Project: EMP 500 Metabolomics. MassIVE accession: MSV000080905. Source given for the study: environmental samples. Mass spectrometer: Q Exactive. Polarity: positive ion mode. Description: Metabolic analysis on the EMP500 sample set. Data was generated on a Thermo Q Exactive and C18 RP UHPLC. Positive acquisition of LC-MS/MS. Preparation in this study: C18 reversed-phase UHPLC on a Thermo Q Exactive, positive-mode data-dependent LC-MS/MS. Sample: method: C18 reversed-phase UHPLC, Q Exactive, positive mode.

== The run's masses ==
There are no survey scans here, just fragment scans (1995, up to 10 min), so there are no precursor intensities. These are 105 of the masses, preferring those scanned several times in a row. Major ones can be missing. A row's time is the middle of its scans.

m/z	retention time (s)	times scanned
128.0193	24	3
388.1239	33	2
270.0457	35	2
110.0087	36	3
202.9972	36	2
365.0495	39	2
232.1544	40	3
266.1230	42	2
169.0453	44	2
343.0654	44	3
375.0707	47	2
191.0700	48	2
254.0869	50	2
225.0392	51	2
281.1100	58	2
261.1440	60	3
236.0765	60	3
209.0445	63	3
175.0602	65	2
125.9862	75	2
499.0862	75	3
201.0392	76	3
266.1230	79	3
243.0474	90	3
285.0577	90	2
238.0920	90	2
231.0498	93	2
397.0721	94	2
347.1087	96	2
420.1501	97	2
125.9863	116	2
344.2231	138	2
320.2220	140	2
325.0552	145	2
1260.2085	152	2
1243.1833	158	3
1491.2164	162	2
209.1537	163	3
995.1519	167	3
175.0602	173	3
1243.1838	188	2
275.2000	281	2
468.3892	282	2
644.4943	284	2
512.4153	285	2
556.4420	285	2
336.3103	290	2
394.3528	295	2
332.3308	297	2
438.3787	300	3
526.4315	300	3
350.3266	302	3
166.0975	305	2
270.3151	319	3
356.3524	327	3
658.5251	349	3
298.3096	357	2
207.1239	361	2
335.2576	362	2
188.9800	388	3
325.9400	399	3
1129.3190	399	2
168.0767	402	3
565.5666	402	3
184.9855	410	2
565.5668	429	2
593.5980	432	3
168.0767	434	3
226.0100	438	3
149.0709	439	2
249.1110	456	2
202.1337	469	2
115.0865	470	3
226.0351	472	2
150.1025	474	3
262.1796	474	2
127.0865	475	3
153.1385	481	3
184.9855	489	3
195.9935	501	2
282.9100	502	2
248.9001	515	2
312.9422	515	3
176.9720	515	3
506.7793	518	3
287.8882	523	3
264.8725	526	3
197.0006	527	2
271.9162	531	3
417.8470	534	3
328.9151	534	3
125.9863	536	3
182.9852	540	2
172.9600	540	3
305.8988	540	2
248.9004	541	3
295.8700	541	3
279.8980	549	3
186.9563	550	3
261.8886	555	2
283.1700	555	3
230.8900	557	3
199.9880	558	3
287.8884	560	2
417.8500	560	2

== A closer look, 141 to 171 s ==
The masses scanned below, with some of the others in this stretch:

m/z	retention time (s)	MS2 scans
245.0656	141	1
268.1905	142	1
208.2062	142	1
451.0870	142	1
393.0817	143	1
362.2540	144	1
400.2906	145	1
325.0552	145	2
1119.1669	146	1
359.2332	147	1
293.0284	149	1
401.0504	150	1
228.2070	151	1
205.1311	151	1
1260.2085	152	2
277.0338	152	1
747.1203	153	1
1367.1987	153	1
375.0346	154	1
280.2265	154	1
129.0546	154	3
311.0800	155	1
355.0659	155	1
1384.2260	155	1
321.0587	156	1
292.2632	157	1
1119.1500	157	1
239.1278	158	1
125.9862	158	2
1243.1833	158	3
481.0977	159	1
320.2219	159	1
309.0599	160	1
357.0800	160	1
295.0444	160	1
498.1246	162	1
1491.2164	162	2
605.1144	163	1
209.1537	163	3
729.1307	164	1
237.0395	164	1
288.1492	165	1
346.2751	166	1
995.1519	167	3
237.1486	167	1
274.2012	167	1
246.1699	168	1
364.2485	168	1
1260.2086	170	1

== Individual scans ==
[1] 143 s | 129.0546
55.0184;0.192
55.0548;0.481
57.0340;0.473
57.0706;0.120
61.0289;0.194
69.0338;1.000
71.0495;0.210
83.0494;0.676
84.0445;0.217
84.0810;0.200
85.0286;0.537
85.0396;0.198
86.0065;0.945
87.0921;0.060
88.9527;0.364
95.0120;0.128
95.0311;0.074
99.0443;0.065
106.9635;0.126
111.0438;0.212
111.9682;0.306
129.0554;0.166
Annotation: Neutral losses: H2O to 111.0438, CH2O2 to 83.0494, C2H4O2 to 69.0338, C2H2O3 to 55.0548. Fragments with one fitting formula: 99.0443 C5H7O2+, 85.0396 C3H5N2O+, 85.0286 C4H5O2+, 84.0445 C4H6NO+, 83.0494 C5H7O+, 71.0495 C4H7O+, 69.0338 C4H5O+, 61.0289 C2H5O2+, 57.0706 C4H9+, 57.0340 C3H5O+, 55.0548 C4H7+, 55.0184 C3H3O+. Often a marker: 84.0445 (glutamate or glutamine fragment); isomers are possible.

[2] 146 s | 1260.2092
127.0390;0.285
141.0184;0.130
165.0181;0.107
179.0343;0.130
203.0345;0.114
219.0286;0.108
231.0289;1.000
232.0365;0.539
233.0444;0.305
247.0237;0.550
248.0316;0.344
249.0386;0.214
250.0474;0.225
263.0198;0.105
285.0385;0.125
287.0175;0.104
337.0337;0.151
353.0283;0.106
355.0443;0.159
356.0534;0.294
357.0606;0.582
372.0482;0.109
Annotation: Best ion formula, uncertain: C60H46NO30+. Estimated probability 0.51.
Peak assignments:
m/z 127.0390 C6H7O3+
m/z 141.0184 C6H5O4+
m/z 165.0181 C8H5O4+
m/z 179.0343 C9H7O4+
m/z 203.0345 C11H7O4+
m/z 219.0286 C11H7O5+
m/z 231.0289 C12H7O5+
m/z 232.0365 C12H8O5+•
m/z 233.0444 C12H9O5+
m/z 247.0237 C12H7O6+
m/z 248.0316 C12H8O6+•
m/z 249.0386 C12H9O6+
m/z 250.0474 C12H10O6+•
m/z 263.0198 C12H7O7+
m/z 285.0385 C15H9O6+
m/z 355.0443 C18H11O8+
m/z 356.0534 C18H12O8+•
m/z 357.0606 C18H13O8+
m/z 372.0482 C18H12O9+•

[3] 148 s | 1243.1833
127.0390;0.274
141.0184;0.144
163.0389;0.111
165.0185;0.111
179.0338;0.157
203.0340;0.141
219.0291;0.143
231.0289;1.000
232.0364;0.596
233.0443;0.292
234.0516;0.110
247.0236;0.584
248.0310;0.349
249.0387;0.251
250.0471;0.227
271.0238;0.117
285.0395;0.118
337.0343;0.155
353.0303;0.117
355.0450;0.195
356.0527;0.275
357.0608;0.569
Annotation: Best ion formula, uncertain: C60H43O30+. Estimated probability 0.81. Likely class: Tannins.
Peak assignments:
m/z 127.0390 C6H7O3+
m/z 141.0184 C6H5O4+
m/z 163.0389 C9H7O3+
m/z 165.0185 C8H5O4+
m/z 179.0338 C9H7O4+
m/z 203.0340 C11H7O4+
m/z 219.0291 C11H7O5+
m/z 231.0289 C12H7O5+
m/z 232.0364 C12H8O5+•
m/z 233.0443 C12H9O5+
m/z 234.0516 C12H10O5+•
m/z 247.0236 C12H7O6+
m/z 248.0310 C12H8O6+•
m/z 249.0387 C12H9O6+
m/z 250.0471 C12H10O6+•
m/z 285.0395 C15H9O6+
m/z 355.0450 C18H11O8+
m/z 356.0527 C18H12O8+•
m/z 357.0608 C18H13O8+

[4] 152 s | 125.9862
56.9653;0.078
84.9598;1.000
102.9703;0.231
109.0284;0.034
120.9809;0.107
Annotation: Likely calcium adduct ion: CaC3H4NO2+. Estimated probability 0.65.

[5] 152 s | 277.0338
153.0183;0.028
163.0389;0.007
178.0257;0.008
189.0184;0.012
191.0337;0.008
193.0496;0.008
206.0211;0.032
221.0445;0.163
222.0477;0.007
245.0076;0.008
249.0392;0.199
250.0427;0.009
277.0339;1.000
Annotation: Best ion formula, uncertain: C13H9O7+. Estimated probability 0.81.
Peak assignments:
m/z 153.0183 C7H5O4+ (loss of C6H4O3)
m/z 191.0337 C10H7O4+ (loss of C3H2O3)
m/z 206.0211 C10H6O5+•
m/z 221.0445 C11H9O5+ (loss of C2O2)
m/z 249.0392 C12H9O6+ (loss of CO)
m/z 277.0339 C13H9O7+ precursor

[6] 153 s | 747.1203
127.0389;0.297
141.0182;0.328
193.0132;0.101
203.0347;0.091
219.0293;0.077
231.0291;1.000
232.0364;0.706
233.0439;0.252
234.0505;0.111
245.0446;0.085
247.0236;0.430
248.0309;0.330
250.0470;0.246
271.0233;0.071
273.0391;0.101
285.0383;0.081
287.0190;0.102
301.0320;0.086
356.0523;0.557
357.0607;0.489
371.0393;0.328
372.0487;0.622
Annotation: Best ion formula, uncertain: C36H27O18+. Estimated probability 0.86. Likely class: Tannins.
Peak assignments:
m/z 127.0389 C6H7O3+
m/z 141.0182 C6H5O4+
m/z 193.0132 C9H5O5+
m/z 203.0347 C11H7O4+
m/z 219.0293 C11H7O5+
m/z 231.0291 C12H7O5+
m/z 232.0364 C12H8O5+•
m/z 233.0439 C12H9O5+
m/z 245.0446 C13H9O5+
m/z 247.0236 C12H7O6+
m/z 248.0309 C12H8O6+•
m/z 250.0470 C12H10O6+•
m/z 273.0391 C14H9O6+
m/z 285.0383 C15H9O6+
m/z 356.0523 C18H12O8+•
m/z 357.0607 C18H13O8+
m/z 371.0393 C18H11O9+
m/z 372.0487 C18H12O9+•

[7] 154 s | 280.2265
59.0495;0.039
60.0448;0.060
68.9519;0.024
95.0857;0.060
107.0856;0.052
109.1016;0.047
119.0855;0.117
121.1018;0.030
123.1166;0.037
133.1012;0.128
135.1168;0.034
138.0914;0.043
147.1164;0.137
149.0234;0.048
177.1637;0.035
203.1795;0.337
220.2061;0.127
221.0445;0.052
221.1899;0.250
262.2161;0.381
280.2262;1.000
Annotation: Ion formula C17H30NO2+; adduct and structure open. Estimated probability 1.00.
Peak assignments:
m/z 59.0495 C3H7O+
m/z 60.0448 C2H6NO+
m/z 95.0857 C7H11+ (loss of C10H19NO2)
m/z 107.0856 C8H11+ (loss of C9H19NO2)
m/z 109.1016 C8H13+ (loss of C9H17NO2)
m/z 119.0855 C9H11+ (loss of C8H19NO2)
m/z 121.1018 C9H13+ (loss of C8H17NO2)
m/z 123.1166 C9H15+ (loss of C8H15NO2)
m/z 133.1012 C10H13+ (loss of C7H17NO2)
m/z 135.1168 C10H15+ (loss of C7H15NO2)
m/z 138.0914 C8H12NO+ (loss of C9H18O)
m/z 147.1164 C11H15+ (loss of C6H15NO2)
m/z 177.1637 C13H21+ (loss of C4H9NO2)
m/z 203.1795 C15H23+ (loss of C2H7NO2)
m/z 220.2061 C15H26N+ (loss of C2H4O2)
m/z 221.1899 C15H25O+ (loss of C2H5NO)
m/z 262.2161 C17H28NO+ (loss of H2O)
m/z 280.2262 C17H30NO2+ precursor

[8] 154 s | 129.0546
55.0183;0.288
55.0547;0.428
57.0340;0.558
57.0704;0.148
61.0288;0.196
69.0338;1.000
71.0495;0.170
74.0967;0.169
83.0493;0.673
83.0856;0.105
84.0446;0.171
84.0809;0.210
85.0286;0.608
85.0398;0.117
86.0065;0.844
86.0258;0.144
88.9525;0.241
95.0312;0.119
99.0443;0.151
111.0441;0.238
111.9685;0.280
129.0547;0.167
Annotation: Neutral losses: H2O to 111.0441, CH2O2 to 83.0493, C2H4O2 to 69.0338, C2H2O3 to 55.0547. Fragments with one fitting formula: 99.0443 C5H7O2+, 85.0398 C3H5N2O+, 85.0286 C4H5O2+, 84.0446 C4H6NO+, 83.0493 C5H7O+, 71.0495 C4H7O+, 69.0338 C4H5O+, 61.0288 C2H5O2+, 57.0704 C4H9+, 57.0340 C3H5O+, 55.0547 C4H7+, 55.0183 C3H3O+. Often a marker: 84.0446 (glutamate or glutamine fragment); isomers are possible.

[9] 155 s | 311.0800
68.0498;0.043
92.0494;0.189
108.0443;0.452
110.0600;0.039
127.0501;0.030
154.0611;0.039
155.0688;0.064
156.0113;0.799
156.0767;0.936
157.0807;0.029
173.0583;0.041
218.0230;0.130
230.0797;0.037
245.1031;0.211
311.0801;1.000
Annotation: Level 2: Sulfadimethoxine | C12H14N4O4S | [M+H]+ | COc1cc(NS(=O)(=O)c2ccc(N)cc2)nc(OC)n1 Ambiguous: Sulfadoxine (COc1ncnc(NS(=O)(=O)c2ccc(N)cc2)c1OC) fits too. Class: Benzenoids > Benzene and substituted derivatives.
Peak assignments:
m/z 92.0494 C6H6N+
m/z 108.0443 C6H6NO+
m/z 110.0600 C6H8NO+
m/z 127.0501 C5H7N2O2+ (loss of C7H8N2O2S)
m/z 154.0611 C6H8N3O2+ (loss of C6H7NO2S)
m/z 156.0113 C6H6NO2S+ (loss of C6H9N3O2)
m/z 156.0767 C6H10N3O2+ (loss of C6H5NO2S)
m/z 218.0230 C6H8N3O4S+ (loss of C6H7N)
m/z 245.1031 C12H13N4O2+ (loss of H2O2S)
m/z 311.0801 C12H15N4O4S+ precursor

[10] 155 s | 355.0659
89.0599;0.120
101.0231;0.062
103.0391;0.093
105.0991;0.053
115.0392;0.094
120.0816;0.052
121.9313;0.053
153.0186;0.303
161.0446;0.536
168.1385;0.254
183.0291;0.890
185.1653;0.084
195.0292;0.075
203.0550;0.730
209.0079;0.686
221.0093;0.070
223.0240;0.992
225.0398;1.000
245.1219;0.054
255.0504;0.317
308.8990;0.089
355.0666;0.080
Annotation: Best ion formula, uncertain: C16H11N4O6+. Possibly formed in the source. Estimated probability 0.57.
Peak assignments:
m/z 101.0231 C4H5O3+
m/z 153.0186 C7H5O4+
m/z 183.0291 C8H7O5+ (loss of C8H4N4O)
m/z 209.0079 C9H5O6+ (loss of C7H6N4)
m/z 255.0504 C12H7N4O3+ (loss of C4H4O3)
m/z 355.0666 C16H11N4O6+ precursor

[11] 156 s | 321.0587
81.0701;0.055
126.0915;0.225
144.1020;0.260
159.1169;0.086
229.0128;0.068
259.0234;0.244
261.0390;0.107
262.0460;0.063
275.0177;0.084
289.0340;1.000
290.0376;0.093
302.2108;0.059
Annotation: Neutral losses: CH4O to 289.0340, C2H4O2 to 261.0390. Fragments with one fitting formula: 81.0701 C6H9+. Candidate ion formulas, none certain: C9H14N4O7P+, score 0.26.

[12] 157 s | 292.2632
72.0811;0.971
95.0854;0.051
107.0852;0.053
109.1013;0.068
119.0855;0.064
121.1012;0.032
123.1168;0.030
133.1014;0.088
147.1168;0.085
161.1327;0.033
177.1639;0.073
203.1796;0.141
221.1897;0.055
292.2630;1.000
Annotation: Ion formula C19H34NO+; adduct and structure open. Estimated probability 0.98.
Peak assignments:
m/z 72.0811 C4H10N+
m/z 95.0854 C7H11+ (loss of C12H23NO)
m/z 107.0852 C8H11+ (loss of C11H23NO)
m/z 109.1013 C8H13+ (loss of C11H21NO)
m/z 119.0855 C9H11+ (loss of C10H23NO)
m/z 133.1014 C10H13+ (loss of C9H21NO)
m/z 147.1168 C11H15+ (loss of C8H19NO)
m/z 177.1639 C13H21+ (loss of C6H13NO)
m/z 203.1796 C15H23+ (loss of C4H11NO)
m/z 221.1897 C15H25O+ (loss of C4H9N)
m/z 292.2630 C19H34NO+ precursor

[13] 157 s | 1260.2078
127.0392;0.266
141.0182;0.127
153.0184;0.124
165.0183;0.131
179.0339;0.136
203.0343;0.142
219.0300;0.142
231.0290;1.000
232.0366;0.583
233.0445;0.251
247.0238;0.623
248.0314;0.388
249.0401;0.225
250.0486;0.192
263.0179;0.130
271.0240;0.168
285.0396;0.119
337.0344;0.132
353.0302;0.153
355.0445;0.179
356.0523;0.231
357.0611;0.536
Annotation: Best ion formula, uncertain: C60H46NO30+. Estimated probability 0.51.
Peak assignments:
m/z 127.0392 C6H7O3+
m/z 141.0182 C6H5O4+
m/z 153.0184 C7H5O4+
m/z 165.0183 C8H5O4+
m/z 179.0339 C9H7O4+
m/z 203.0343 C11H7O4+
m/z 219.0300 C11H7O5+
m/z 231.0290 C12H7O5+
m/z 232.0366 C12H8O5+•
m/z 233.0445 C12H9O5+
m/z 247.0238 C12H7O6+
m/z 248.0314 C12H8O6+•
m/z 249.0401 C12H9O6+
m/z 250.0486 C15H8NO3+
m/z 263.0179 C12H7O7+
m/z 285.0396 C15H9O6+
m/z 355.0445 C18H11O8+
m/z 356.0523 C18H12O8+•
m/z 357.0611 C18H13O8+

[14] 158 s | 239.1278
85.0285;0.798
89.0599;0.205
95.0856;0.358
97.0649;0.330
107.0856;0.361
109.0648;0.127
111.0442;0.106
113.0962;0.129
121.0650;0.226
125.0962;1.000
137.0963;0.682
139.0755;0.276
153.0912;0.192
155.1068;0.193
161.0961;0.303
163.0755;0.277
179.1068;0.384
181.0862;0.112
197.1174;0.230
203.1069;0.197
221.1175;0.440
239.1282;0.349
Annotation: Likely formula C13H18O4 ([M+H]+, ion C13H19O4+). Estimated probability 0.71.
Peak assignments:
m/z 85.0285 C4H5O2+ (loss of C9H14O2)
m/z 89.0599 C4H9O2+ (loss of C9H10O2)
m/z 95.0856 C7H11+ (loss of C6H8O4)
m/z 97.0649 C6H9O+ (loss of C7H10O3)
m/z 107.0856 C8H11+ (loss of C5H8O4)
m/z 109.0648 C7H9O+ (loss of C6H10O3)
m/z 111.0442 C6H7O2+ (loss of C7H12O2)
m/z 113.0962 C7H13O+ (loss of C6H6O3)
m/z 121.0650 C8H9O+ (loss of C5H10O3)
m/z 125.0962 C8H13O+ (loss of C5H6O3)
m/z 137.0963 C9H13O+ (loss of C4H6O3)
m/z 139.0755 C8H11O2+ (loss of C5H8O2)
m/z 153.0912 C9H13O2+ (loss of C4H6O2)
m/z 155.1068 C9H15O2+ (loss of C4H4O2)
m/z 161.0961 C11H13O+ (loss of C2H6O3)
m/z 163.0755 C10H11O2+ (loss of C3H8O2)
m/z 179.1068 C11H15O2+ (loss of C2H4O2)
m/z 181.0862 C10H13O3+ (loss of C3H6O)
m/z 197.1174 C11H17O3+ (loss of C2H2O)
m/z 203.1069 C13H15O2+ (loss of 2 H2O)
m/z 221.1175 C13H17O3+ (loss of H2O)
m/z 239.1282 C13H19O4+ precursor

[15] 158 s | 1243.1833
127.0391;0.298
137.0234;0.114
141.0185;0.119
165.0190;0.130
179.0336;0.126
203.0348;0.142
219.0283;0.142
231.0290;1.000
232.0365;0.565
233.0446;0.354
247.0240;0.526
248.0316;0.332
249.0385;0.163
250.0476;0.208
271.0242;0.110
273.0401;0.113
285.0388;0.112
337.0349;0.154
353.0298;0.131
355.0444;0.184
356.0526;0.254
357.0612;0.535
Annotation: Best ion formula, uncertain: C60H43O30+. Estimated probability 0.81. Likely class: Tannins.
Peak assignments:
m/z 127.0391 C6H7O3+
m/z 137.0234 C7H5O3+
m/z 141.0185 C6H5O4+
m/z 165.0190 C8H5O4+
m/z 179.0336 C9H7O4+
m/z 203.0348 C11H7O4+
m/z 219.0283 C11H7O5+
m/z 231.0290 C12H7O5+
m/z 232.0365 C12H8O5+•
m/z 233.0446 C12H9O5+
m/z 247.0240 C12H7O6+
m/z 248.0316 C12H8O6+•
m/z 249.0385 C12H9O6+
m/z 250.0476 C12H10O6+•
m/z 273.0401 C14H9O6+
m/z 285.0388 C15H9O6+
m/z 355.0444 C18H11O8+
m/z 356.0526 C18H12O8+•
m/z 357.0612 C18H13O8+

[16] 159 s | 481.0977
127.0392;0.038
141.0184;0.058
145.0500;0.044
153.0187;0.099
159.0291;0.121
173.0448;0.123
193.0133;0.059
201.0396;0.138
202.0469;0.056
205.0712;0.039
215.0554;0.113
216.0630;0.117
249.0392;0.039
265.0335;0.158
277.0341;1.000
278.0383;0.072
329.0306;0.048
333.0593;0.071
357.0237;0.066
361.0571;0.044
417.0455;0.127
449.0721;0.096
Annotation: Best ion formula, uncertain: C21H21O13+. Estimated probability 0.82.
Peak assignments:
m/z 141.0184 C6H5O4+
m/z 145.0500 C6H9O4+
m/z 153.0187 C7H5O4+
m/z 159.0291 C6H7O5+
m/z 173.0448 C7H9O5+
m/z 193.0133 C9H5O5+
m/z 201.0396 C8H9O6+
m/z 215.0554 C9H11O6+
m/z 216.0630 C9H12O6+•
m/z 265.0335 C12H9O7+
m/z 277.0341 C13H9O7+
m/z 329.0306 C16H9O8+ (loss of C5H12O5)
m/z 333.0593 C16H13O8+ (loss of C5H8O5)
m/z 361.0571 C17H13O9+ (loss of C4H8O4)
m/z 417.0455 C19H13O11+
m/z 449.0721 C20H17O12+ (loss of CH4O)

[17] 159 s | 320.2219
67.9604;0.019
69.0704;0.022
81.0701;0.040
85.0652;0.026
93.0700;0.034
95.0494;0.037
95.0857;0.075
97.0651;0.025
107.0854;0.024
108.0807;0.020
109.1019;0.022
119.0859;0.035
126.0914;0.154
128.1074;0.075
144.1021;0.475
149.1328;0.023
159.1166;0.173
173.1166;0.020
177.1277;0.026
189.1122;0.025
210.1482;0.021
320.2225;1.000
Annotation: Ion formula C19H30NO3+; adduct and structure open. Estimated probability 0.98.
Peak assignments:
m/z 69.0704 C5H9+
m/z 81.0701 C6H9+
m/z 85.0652 C5H9O+
m/z 93.0700 C7H9+
m/z 95.0494 C6H7O+
m/z 95.0857 C7H11+
m/z 97.0651 C6H9O+
m/z 107.0854 C8H11+
m/z 108.0807 C7H10N+
m/z 109.1019 C8H13+
m/z 119.0859 C9H11+
m/z 126.0914 C7H12NO+ (loss of C12H18O2)
m/z 128.1074 C7H14NO+ (loss of C12H16O2)
m/z 144.1021 C7H14NO2+ (loss of C12H16O)
m/z 149.1328 C11H17+ (loss of C8H13NO3)
m/z 159.1166 C12H15+ (loss of C7H15NO3)
m/z 173.1166 C9H17O3+ (loss of C10H13N)
m/z 177.1277 C12H17O+ (loss of C7H13NO2)
m/z 210.1482 C12H20NO2+ (loss of C7H10O)
m/z 320.2225 C19H30NO3+ precursor

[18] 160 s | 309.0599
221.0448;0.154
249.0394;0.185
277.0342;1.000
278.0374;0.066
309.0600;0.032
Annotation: Likely formula C14H12O8 ([M+H]+, ion C14H13O8+). Estimated probability 0.99.
Peak assignments:
m/z 221.0448 C11H9O5+ (loss of C3H4O3)
m/z 249.0394 C12H9O6+ (loss of C2H4O2)
m/z 277.0342 C13H9O7+ (loss of CH4O)
m/z 309.0600 C14H13O8+ precursor

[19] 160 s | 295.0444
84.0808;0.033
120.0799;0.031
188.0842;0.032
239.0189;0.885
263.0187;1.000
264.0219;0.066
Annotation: Neutral losses: CH4O to 263.0187. Candidate ion formulas, none certain: C14H15O3S2+, score 0.18; C13H16BrN2O+, score 0.09.

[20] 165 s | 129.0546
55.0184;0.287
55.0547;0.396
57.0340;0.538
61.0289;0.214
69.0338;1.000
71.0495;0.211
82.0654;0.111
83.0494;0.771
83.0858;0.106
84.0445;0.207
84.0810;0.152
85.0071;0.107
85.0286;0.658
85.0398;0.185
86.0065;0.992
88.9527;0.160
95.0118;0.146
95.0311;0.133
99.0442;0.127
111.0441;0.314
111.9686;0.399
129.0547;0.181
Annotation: Neutral losses: H2O to 111.0441, CH2O2 to 83.0494, C2H4O2 to 69.0338, C2H2O3 to 55.0547. Fragments with one fitting formula: 85.0398 C3H5N2O+, 85.0286 C4H5O2+, 84.0445 C4H6NO+, 83.0494 C5H7O+, 71.0495 C4H7O+, 69.0338 C4H5O+, 61.0289 C2H5O2+, 57.0340 C3H5O+, 55.0547 C4H7+, 55.0184 C3H3O+. Often a marker: 84.0445 (glutamate or glutamine fragment); isomers are possible.

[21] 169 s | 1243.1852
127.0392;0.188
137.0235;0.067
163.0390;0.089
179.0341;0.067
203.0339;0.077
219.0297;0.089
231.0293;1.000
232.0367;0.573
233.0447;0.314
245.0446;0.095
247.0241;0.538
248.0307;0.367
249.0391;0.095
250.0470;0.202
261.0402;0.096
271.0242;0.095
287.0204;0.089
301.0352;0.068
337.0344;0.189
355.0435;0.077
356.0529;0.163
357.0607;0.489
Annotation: Likely formula C60H42O30 ([M+H]+, ion C60H43O30+). Estimated probability 0.80. Likely class: Tannins.
Peak assignments:
m/z 127.0392 C6H7O3+
m/z 137.0235 C7H5O3+
m/z 163.0390 C9H7O3+
m/z 179.0341 C9H7O4+
m/z 203.0339 C11H7O4+
m/z 219.0297 C11H7O5+
m/z 231.0293 C12H7O5+
m/z 232.0367 C12H8O5+•
m/z 233.0447 C12H9O5+
m/z 245.0446 C13H9O5+
m/z 247.0241 C12H7O6+
m/z 248.0307 C12H8O6+•
m/z 249.0391 C12H9O6+
m/z 250.0470 C12H10O6+•
m/z 261.0402 C13H9O6+
m/z 301.0352 C15H9O7+
m/z 355.0435 C18H11O8+
m/z 356.0529 C18H12O8+•
m/z 357.0607 C18H13O8+

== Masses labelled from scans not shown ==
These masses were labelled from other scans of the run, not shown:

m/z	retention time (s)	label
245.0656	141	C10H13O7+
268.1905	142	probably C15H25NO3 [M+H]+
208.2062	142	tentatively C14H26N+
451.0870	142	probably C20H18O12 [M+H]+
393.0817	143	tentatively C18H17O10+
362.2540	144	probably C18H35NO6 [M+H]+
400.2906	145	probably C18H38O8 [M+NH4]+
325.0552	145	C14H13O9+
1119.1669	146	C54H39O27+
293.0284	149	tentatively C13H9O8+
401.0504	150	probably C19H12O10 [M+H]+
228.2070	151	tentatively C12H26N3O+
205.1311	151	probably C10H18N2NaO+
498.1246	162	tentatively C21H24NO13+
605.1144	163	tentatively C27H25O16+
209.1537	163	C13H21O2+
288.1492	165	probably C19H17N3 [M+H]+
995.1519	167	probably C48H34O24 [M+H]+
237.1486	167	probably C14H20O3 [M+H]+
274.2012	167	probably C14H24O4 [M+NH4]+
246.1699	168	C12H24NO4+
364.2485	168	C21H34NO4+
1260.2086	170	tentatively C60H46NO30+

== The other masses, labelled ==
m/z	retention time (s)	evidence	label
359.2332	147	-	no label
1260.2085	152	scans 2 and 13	tentatively C60H46NO30+
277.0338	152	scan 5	tentatively C13H9O7+
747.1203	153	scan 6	tentatively C36H27O18+
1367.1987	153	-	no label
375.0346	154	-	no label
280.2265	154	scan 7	C17H30NO2+
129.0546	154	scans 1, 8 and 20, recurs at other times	no label (perhaps background, or a peak's tail)
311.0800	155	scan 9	putatively Sulfadimethoxine or an isomer, C12H14N4O4S [M+H]+, often an added standard
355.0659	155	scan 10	tentatively C16H11N4O6+
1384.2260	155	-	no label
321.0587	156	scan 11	no label
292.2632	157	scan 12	C19H34NO+
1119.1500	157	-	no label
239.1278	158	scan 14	probably C13H18O4 [M+H]+
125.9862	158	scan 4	probably a calcium adduct ion
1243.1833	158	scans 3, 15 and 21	probably C60H42O30 [M+H]+
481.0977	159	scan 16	tentatively C21H21O13+
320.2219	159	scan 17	C19H30NO3+
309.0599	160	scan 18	probably C14H12O8 [M+H]+
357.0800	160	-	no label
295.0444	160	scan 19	no label
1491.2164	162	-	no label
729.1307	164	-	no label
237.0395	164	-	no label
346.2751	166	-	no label